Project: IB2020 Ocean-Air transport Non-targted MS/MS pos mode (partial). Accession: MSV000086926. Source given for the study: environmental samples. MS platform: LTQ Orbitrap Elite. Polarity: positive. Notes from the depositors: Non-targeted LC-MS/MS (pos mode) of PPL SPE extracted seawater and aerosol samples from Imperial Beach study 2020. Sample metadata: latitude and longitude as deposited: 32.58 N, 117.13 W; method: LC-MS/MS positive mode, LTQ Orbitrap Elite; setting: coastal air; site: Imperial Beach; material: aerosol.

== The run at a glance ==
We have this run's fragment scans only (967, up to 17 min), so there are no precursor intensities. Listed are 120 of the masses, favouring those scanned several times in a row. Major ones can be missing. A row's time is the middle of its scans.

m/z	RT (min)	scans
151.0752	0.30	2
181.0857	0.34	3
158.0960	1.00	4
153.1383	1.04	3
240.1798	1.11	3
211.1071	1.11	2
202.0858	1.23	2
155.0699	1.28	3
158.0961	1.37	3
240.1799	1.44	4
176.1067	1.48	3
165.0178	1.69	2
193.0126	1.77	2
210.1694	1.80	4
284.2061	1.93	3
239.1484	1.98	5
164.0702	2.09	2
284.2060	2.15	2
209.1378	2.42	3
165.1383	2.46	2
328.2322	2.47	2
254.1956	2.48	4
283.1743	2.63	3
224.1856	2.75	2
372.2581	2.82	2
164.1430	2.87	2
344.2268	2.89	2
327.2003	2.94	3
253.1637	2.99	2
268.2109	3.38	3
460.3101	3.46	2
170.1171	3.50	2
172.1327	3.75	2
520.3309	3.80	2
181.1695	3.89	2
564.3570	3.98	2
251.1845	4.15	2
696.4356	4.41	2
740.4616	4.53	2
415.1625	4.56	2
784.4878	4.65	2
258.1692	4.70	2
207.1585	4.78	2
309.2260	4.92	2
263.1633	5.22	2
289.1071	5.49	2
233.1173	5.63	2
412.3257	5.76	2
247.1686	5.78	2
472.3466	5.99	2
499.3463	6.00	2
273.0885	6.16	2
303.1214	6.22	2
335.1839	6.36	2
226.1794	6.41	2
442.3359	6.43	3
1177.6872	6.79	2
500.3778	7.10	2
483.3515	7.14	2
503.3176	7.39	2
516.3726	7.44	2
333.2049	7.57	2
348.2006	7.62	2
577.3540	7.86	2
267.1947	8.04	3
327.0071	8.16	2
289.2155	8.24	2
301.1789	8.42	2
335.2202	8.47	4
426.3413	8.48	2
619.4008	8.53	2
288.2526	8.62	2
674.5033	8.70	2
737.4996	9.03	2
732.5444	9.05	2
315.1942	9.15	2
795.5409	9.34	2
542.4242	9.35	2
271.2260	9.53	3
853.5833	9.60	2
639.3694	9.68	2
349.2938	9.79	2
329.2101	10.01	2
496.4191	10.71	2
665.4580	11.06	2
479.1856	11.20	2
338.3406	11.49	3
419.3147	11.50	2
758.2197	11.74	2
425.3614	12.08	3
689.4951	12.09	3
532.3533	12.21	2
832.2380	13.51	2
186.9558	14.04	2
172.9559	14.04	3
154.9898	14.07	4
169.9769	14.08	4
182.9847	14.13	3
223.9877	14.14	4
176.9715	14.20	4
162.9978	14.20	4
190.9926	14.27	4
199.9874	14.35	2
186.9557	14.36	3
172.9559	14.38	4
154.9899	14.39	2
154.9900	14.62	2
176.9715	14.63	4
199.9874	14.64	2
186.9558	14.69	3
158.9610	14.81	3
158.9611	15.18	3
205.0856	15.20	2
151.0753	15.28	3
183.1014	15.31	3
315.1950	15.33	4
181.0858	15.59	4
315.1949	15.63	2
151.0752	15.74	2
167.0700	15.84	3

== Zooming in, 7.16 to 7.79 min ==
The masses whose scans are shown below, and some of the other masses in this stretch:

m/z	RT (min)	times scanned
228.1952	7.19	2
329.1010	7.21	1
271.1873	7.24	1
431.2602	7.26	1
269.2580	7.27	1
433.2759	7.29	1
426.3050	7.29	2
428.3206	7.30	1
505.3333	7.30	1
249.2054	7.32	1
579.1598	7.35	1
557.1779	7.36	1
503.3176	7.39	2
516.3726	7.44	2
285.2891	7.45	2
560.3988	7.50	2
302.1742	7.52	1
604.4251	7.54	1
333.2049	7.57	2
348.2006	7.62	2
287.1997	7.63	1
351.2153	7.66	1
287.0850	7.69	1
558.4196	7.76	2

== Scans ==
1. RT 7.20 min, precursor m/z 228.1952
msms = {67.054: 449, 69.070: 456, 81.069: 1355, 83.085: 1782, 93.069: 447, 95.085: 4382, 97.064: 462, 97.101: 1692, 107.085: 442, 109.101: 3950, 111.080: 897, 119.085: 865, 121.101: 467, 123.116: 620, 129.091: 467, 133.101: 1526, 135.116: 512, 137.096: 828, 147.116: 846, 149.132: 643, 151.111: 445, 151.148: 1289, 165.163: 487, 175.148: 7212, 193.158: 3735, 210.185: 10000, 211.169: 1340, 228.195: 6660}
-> Ion formula C13H26NO2+; adduct and structure open. (p = 1.00).
Fragment ions:
228.195 = precursor
211.169 = C13H23O2+ (NH3 lost)
210.185 = C13H24NO+ (H2O lost)
193.158 = C13H21O+ (H2O + NH3 lost)
175.148 = C13H19+ (2 H2O + NH3 lost)
165.163 = C12H21+ (CH5NO2 lost)
151.148 = C11H19+ (C2H7NO2 lost)
151.111 = C10H15O+
149.132 = C11H17+
147.116 = C11H15+
135.116 = C10H15+
133.101 = C10H13+
129.091 = C7H13O2+ (C6H13N lost)
123.116 = C9H15+ (C4H11NO2 lost)
121.101 = C9H13+
119.085 = C9H11+
111.080 = C7H11O+ (C6H15NO lost)
109.101 = C8H13+ (C5H13NO2 lost)
107.085 = C8H11+
97.101 = C7H13+ (C6H13NO2 lost)
97.064 = C6H9O+ (C7H17NO lost)
95.085 = C7H11+ (C6H15NO2 lost)
93.069 = C7H9+
83.085 = C6H11+ (C7H15NO2 lost)
81.069 = C6H9+ (C7H17NO2 lost)
69.070 = C5H9+ (C8H17NO2 lost)
67.054 = C5H7+ (C8H19NO2 lost)

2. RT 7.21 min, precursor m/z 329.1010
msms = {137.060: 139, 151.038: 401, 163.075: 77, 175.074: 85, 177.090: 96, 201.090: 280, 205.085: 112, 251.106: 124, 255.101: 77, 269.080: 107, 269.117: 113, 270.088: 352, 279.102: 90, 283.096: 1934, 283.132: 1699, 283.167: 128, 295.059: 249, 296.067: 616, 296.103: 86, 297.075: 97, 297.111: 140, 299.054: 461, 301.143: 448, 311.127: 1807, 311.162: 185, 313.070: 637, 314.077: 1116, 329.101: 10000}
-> C18H17O6+; most likely C18H16O6 as [M+H]+. No structure assigned. (p = 0.96).
Fragment ions:
329.101 = precursor
314.077 = C17H14O6+•
313.070 = C17H13O6+ (CH4 lost)
299.054 = C16H11O6+ (C2H6 lost)
297.075 = C17H13O5+ (CH4O lost)
296.067 = C17H12O5+•
295.059 = C17H11O5+
283.096 = C17H15O4+ (CH2O2 lost)
270.088 = C16H14O4+•
269.080 = C16H13O4+ (C2H4O2 lost)
251.106 = C17H15O2+ (CH2O4 lost)
205.085 = C12H13O3+ (C6H4O3 lost)
201.090 = C13H13O2+ (C5H4O4 lost)
177.090 = C11H13O2+ (C7H4O4 lost)
175.074 = C11H11O2+ (C7H6O4 lost)
151.038 = C8H7O3+ (C10H10O3 lost)
137.060 = C8H9O2+ (C10H8O4 lost)

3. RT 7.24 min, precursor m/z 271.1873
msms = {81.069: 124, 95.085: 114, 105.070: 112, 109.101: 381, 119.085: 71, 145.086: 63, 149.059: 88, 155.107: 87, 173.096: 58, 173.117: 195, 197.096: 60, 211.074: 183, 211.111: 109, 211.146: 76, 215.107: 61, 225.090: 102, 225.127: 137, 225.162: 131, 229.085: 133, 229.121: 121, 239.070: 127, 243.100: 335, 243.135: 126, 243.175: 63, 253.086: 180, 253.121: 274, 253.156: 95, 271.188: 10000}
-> Unknown.

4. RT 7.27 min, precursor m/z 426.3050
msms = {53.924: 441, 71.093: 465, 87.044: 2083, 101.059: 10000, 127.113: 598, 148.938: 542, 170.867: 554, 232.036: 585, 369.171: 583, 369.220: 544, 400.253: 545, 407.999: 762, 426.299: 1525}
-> C20H44NO8+; most likely C20H40O8 as [M+NH4]+. No structure assigned. This scan alone may not settle the call. (p = 0.85).
Fragment ions:
101.059 = C5H9O2+
87.044 = C4H7O2+
Structure candidates for C20H40O8 [M+NH4]+, most likely first:
CC(=O)OCC(C)OCC(C)OCC(C)OCC(C)OCC(C)OCC(C)O (in silico) 0.10
CC(=O)OC(C)COC(C)COC(C)COC(C)COC(C)COC(C)CO (in silico) 0.03
none of these 0.87

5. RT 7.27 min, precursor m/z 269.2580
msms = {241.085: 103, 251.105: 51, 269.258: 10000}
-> Best ion formula, uncertain: C16H33N2O+. Another ion of the same compound would help confirm this.

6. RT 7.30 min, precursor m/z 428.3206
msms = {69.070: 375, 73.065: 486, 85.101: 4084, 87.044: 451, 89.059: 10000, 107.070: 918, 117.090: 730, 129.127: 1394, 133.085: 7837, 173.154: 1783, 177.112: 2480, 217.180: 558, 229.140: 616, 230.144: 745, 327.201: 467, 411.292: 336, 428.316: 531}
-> C20H46NO8+; most likely C20H42O8 as [M+NH4]+. No structure assigned. (p = 0.98).
Fragment ions:
428.316 = precursor
217.180 = C12H25O3+
177.112 = C8H17O4+
173.154 = C10H21O2+
133.085 = C6H13O3+
129.127 = C8H17O+
117.090 = C6H13O2+
107.070 = C4H11O3+
89.059 = C4H9O2+
87.044 = C4H7O2+
85.101 = C6H13+
73.065 = C4H9O+
Structure candidates for C20H42O8 [M+NH4]+, most likely first:
CCCCCCOCCOCCOCCOCCOCCOCCOCCO 0.47
CCC(C)CCOCCOCCOCCOCCOCCOCCOCCO 0.12
none of these 0.41

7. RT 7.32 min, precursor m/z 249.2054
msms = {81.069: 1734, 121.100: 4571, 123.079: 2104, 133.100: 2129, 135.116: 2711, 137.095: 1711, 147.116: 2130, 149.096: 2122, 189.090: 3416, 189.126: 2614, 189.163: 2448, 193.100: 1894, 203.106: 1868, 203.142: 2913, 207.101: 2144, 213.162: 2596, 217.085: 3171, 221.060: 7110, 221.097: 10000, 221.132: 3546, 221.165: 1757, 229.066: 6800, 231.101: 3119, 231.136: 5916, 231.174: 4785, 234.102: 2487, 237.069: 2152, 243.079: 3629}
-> Best ion formula, uncertain: C13H29O4+. The call may need more than this one scan.

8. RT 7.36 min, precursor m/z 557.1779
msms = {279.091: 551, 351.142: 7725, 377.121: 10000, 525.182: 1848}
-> Candidate ion formulas, none certain: C24H33N2O11S+ 0.41.

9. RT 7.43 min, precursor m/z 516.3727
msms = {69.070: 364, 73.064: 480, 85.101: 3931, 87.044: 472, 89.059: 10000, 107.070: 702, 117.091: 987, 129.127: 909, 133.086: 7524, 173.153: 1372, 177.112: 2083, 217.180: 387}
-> Level 3: related to the [M+NH4]+ ion of Polidocanol, CCCCCCCCCCCCOCCOCCOCCOCCOCCOCCOCCOCCOCCO, with -C6H12 (-84.0939 Da). Ion C24H54NO10+, neutral C24H50O10. Likely change: C6H12 fewer (shorter chain). The formula is firmer than the structure.
Fragment ions:
217.180 = C12H25O3+
177.112 = C8H17O4+
173.153 = C10H21O2+
133.086 = C6H13O3+
129.127 = C8H17O+
117.091 = C6H13O2+
107.070 = C4H11O3+
89.059 = C4H9O2+
87.044 = C4H7O2+
85.101 = C6H13+
73.064 = C4H9O+
69.070 = C5H9+

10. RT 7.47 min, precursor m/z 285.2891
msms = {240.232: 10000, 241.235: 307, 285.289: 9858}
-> N-[3-(Dimethylamino)propyl]dodecanamide, CCCCCCCCCCCC(=O)NCCCN(C)C or a close isomer (C17H36N2O, [M+H]+). (p = 0.93).
Fragment ions:
285.289 = precursor
240.232 = C15H30NO+ (C2H7N lost)
Structure candidates for C17H36N2O [M+H]+, most likely first:
N-[3-(Dimethylamino)propyl]dodecanamide, CCCCCCCCCCCC(=O)NCCCN(C)C 0.44
none of these 0.56

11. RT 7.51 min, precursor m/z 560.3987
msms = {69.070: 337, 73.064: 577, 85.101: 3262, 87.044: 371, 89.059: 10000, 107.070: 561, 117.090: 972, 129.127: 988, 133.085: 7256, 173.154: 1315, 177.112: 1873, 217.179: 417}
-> Tentatively CCCCCCOCCOCCOCCOCCOCCOCCOCCOCCOCCOCCO (C26H54O11, [M+NH4]+). (p = 0.52).
Fragment ions:
217.179 = C12H25O3+
177.112 = C8H17O4+
173.154 = C10H21O2+
133.085 = C6H13O3+
129.127 = C8H17O+
117.090 = C6H13O2+
107.070 = C4H11O3+
89.059 = C4H9O2+
85.101 = C6H13+
73.064 = C4H9O+
Structure candidates for C26H54O11 [M+NH4]+, most likely first:
CCCCCCOCCOCCOCCOCCOCCOCCOCCOCCOCCOCCO 0.52
CCC(C)CCOCCOCCOCCOCCOCCOCCOCCOCCOCCOCCO (in silico) 0.03
none of these 0.45

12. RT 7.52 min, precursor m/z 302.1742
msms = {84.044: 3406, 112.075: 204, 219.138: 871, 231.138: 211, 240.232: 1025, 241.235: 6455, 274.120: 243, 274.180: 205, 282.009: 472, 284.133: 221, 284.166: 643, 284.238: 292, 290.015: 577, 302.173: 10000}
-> Best ion formula, uncertain: C18H24NO3+. Another ion of the same compound would help confirm this.

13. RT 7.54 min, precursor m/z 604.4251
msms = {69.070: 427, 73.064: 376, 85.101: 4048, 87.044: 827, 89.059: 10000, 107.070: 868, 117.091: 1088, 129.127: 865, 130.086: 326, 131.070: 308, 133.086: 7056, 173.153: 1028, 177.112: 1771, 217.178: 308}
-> C28H62NO12+; most likely C28H58O12 as [M+NH4]+. No structure assigned. (p = 0.99).
Fragment ions:
177.112 = C8H17O4+
173.153 = C10H21O2+
133.086 = C6H13O3+
129.127 = C8H17O+
117.091 = C6H13O2+
107.070 = C4H11O3+
89.059 = C4H9O2+
87.044 = C4H7O2+
85.101 = C6H13+
69.070 = C5H9+
Structure candidates for C28H58O12 [M+NH4]+, most likely first:
CCCCCCOCCOCCOCCOCCOCCOCCOCCOCCOCCOCCOCCO 0.49
CCC(C)CCOCCOCCOCCOCCOCCOCCOCCOCCOCCOCCOCCO (in silico) 0.04
none of these 0.47

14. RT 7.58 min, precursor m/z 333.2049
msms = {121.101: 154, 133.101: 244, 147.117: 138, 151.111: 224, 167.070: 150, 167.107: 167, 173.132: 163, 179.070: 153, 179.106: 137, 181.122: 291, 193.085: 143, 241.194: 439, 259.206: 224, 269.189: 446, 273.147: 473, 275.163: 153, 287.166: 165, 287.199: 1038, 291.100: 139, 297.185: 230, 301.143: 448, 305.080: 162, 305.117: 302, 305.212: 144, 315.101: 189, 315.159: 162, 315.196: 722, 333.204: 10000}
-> C20H29O4+; most likely C20H28O4 as [M+H]+. No structure assigned. (p = 0.91).
Fragment ions:
333.204 = precursor
297.185 = C20H25O2+ (2 H2O lost)
287.199 = C19H27O2+ (CH2O2 lost)
275.163 = C17H23O3+ (C3H6O lost)
273.147 = C17H21O3+ (C3H8O lost)
269.189 = C19H25O+ (CH2O2 + H2O lost)
259.206 = C18H27O+ (C2H2O3 lost)
241.194 = C18H25+ (C2H4O4 lost)
193.085 = C11H13O3+ (C9H16O lost)
181.122 = C11H17O2+ (C9H12O2 lost)
179.106 = C11H15O2+ (C9H14O2 lost)
179.070 = C10H11O3+ (C10H18O lost)
173.132 = C13H17+ (C7H12O4 lost)
167.107 = C10H15O2+ (C10H14O2 lost)
167.070 = C9H11O3+ (C11H18O lost)
151.111 = C10H15O+ (C10H14O3 lost)
133.101 = C10H13+
121.101 = C9H13+
Structure candidates for C20H28O4 [M+H]+, most likely first:
Gibberellin A12, C=C1CC23CC1CCC2C1(C)CCCC(C)(C(=O)O)C1C3C(=O)O 0.29
pinusolidic acid, C=C1CCC2C(C)(C(=O)O)CCCC2(C)C1CCC1=CCOC1=O 0.11
CC12CCC3C(CCC4C(C)(C(=O)O)CCCC43C)(C1)C(=O)C2=O 0.04
none of these 0.56

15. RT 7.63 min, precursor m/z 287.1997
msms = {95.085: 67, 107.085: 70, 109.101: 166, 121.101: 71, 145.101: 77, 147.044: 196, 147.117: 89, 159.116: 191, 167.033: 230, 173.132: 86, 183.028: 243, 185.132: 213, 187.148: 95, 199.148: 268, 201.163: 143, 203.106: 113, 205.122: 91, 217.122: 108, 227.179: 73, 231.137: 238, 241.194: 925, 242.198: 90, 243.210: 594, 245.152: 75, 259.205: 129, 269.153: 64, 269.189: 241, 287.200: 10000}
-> Ion formula C19H27O2+; adduct and structure open. (p = 0.99).
Fragment ions:
287.200 = precursor
269.189 = C19H25O+ (H2O lost)
259.205 = C18H27O+ (CO lost)
245.152 = C16H21O2+ (C3H6 lost)
243.210 = C18H27+ (CO2 lost)
241.194 = C18H25+ (CH2O2 lost)
231.137 = C15H19O2+ (C4H8 lost)
227.179 = C17H23+ (C2H4O2 lost)
217.122 = C14H17O2+ (C5H10 lost)
205.122 = C13H17O2+ (C6H10 lost)
203.106 = C13H15O2+ (C6H12 lost)
201.163 = C15H21+ (C4H6O2 lost)
199.148 = C15H19+ (C4H8O2 lost)
187.148 = C14H19+ (C5H8O2 lost)
185.132 = C14H17+ (C5H10O2 lost)
173.132 = C13H17+ (C6H10O2 lost)
159.116 = C12H15+ (C7H12O2 lost)
147.117 = C11H15+ (C8H12O2 lost)
147.044 = C9H7O2+ (C10H20 lost)
145.101 = C11H13+ (C8H14O2 lost)
121.101 = C9H13+ (C10H14O2 lost)
109.101 = C8H13+ (C11H14O2 lost)
107.085 = C8H11+ (C11H16O2 lost)
95.085 = C7H11+ (C12H16O2 lost)

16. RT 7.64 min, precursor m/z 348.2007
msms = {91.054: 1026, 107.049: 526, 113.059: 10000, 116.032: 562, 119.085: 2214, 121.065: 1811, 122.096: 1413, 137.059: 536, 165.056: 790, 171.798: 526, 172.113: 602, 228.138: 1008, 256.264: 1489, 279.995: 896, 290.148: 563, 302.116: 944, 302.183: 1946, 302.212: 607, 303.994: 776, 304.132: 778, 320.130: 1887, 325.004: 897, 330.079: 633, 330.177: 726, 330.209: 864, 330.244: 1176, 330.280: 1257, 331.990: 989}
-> Best ion formula, uncertain: C16H30NO7+. This scan alone may not settle the call. (p = 0.80).
Fragment ions:
228.138 = C15H18NO+
137.059 = C8H9O2+
122.096 = C8H12N+
121.065 = C8H9O+
119.085 = C9H11+
113.059 = C6H9O2+
107.049 = C7H7O+
91.054 = C7H7+

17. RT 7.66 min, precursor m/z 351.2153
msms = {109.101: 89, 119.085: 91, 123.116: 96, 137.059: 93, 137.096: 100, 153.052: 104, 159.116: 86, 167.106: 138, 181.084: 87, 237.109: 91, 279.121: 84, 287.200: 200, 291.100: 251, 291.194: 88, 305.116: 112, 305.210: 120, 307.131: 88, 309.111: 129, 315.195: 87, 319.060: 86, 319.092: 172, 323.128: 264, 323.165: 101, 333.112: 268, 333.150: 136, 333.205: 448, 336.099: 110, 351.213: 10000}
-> Precursor loses H2O to 333.205, CH2O2 to 305.210, C2H4O2 to 291.194, CH2O2 + H2O to 287.200. Fragments with one fitting formula: 137.096 C9H13O+, 137.059 C8H9O2+, 123.116 C9H15+, 119.085 C9H11+, 109.101 C8H13+.

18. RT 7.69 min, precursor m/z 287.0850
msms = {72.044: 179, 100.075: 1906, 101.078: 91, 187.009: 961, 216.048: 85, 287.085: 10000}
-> Fragments with one fitting formula: 100.075 C5H10NO+, 72.044 C3H6NO+.

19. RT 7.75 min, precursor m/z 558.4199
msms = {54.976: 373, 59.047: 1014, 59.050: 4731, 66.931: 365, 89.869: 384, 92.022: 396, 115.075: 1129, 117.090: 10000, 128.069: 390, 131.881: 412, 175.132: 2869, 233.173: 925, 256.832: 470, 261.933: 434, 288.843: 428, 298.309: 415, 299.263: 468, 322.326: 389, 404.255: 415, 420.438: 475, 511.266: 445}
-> Tentatively PPG (9), CC(O)COC(C)COC(C)COC(C)COC(C)COC(C)COC(C)COC(C)COC(C)CO (C27H56O10, [M+NH4]+). (p = 0.68).
Fragment ions:
298.309 = C19H40NO+
233.173 = C12H25O4+
175.132 = C9H19O3+
117.090 = C6H13O2+
115.075 = C6H11O2+
59.050 = C3H7O+
Structure candidates for C27H56O10 [M+NH4]+, most likely first:
PPG (9), CC(O)COC(C)COC(C)COC(C)COC(C)COC(C)COC(C)COC(C)COC(C)CO 0.68
none of these 0.32

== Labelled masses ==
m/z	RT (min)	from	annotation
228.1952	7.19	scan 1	C13H26NO2+
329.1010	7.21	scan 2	probably C18H16O6 [M+H]+
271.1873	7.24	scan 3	unassigned
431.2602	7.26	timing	probably [M+Na]+ of the molecule that gives 426.3050 (C20H40O8)
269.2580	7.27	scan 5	tentatively C16H33N2O+
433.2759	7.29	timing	probably [M+Na]+ of the molecule that gives 428.3206 (C20H42O8)
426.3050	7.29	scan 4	probably C20H40O8 [M+NH4]+
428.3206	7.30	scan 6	probably C20H42O8 [M+NH4]+
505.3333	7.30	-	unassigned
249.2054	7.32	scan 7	tentatively C13H29O4+
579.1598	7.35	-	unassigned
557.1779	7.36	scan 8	unassigned
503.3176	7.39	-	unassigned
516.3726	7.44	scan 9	probably C24H50O10 [M+NH4]+
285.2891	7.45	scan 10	N-[3-(Dimethylamino)propyl]dodecanamide or an isomer, C17H36N2O [M+H]+, usually a lab contaminant
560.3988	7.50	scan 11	tentatively CCCCCCOCCOCCOCCOCCOCCOCCOCCOCCOCCOCCO, C26H54O11 [M+NH4]+, usually a lab contaminant
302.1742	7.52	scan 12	tentatively C18H24NO3+
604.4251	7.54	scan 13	probably C28H58O12 [M+NH4]+
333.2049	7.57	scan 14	probably C20H28O4 [M+H]+
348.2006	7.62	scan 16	tentatively C16H30NO7+
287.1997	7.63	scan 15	C19H27O2+
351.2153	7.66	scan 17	unassigned
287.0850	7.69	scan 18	unassigned
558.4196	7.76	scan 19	tentatively PPG (9), C27H56O10 [M+NH4]+, usually a lab contaminant

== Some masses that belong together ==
- At 7.29 min, 2 masses probably come from one molecule, C20H40O8: 426.3050 [M+NH4]+ and 431.2602 [M+Na]+.
- At 7.30 min, 2 masses probably come from one molecule, C20H42O8: 428.3206 [M+NH4]+ and 433.2759 [M+Na]+.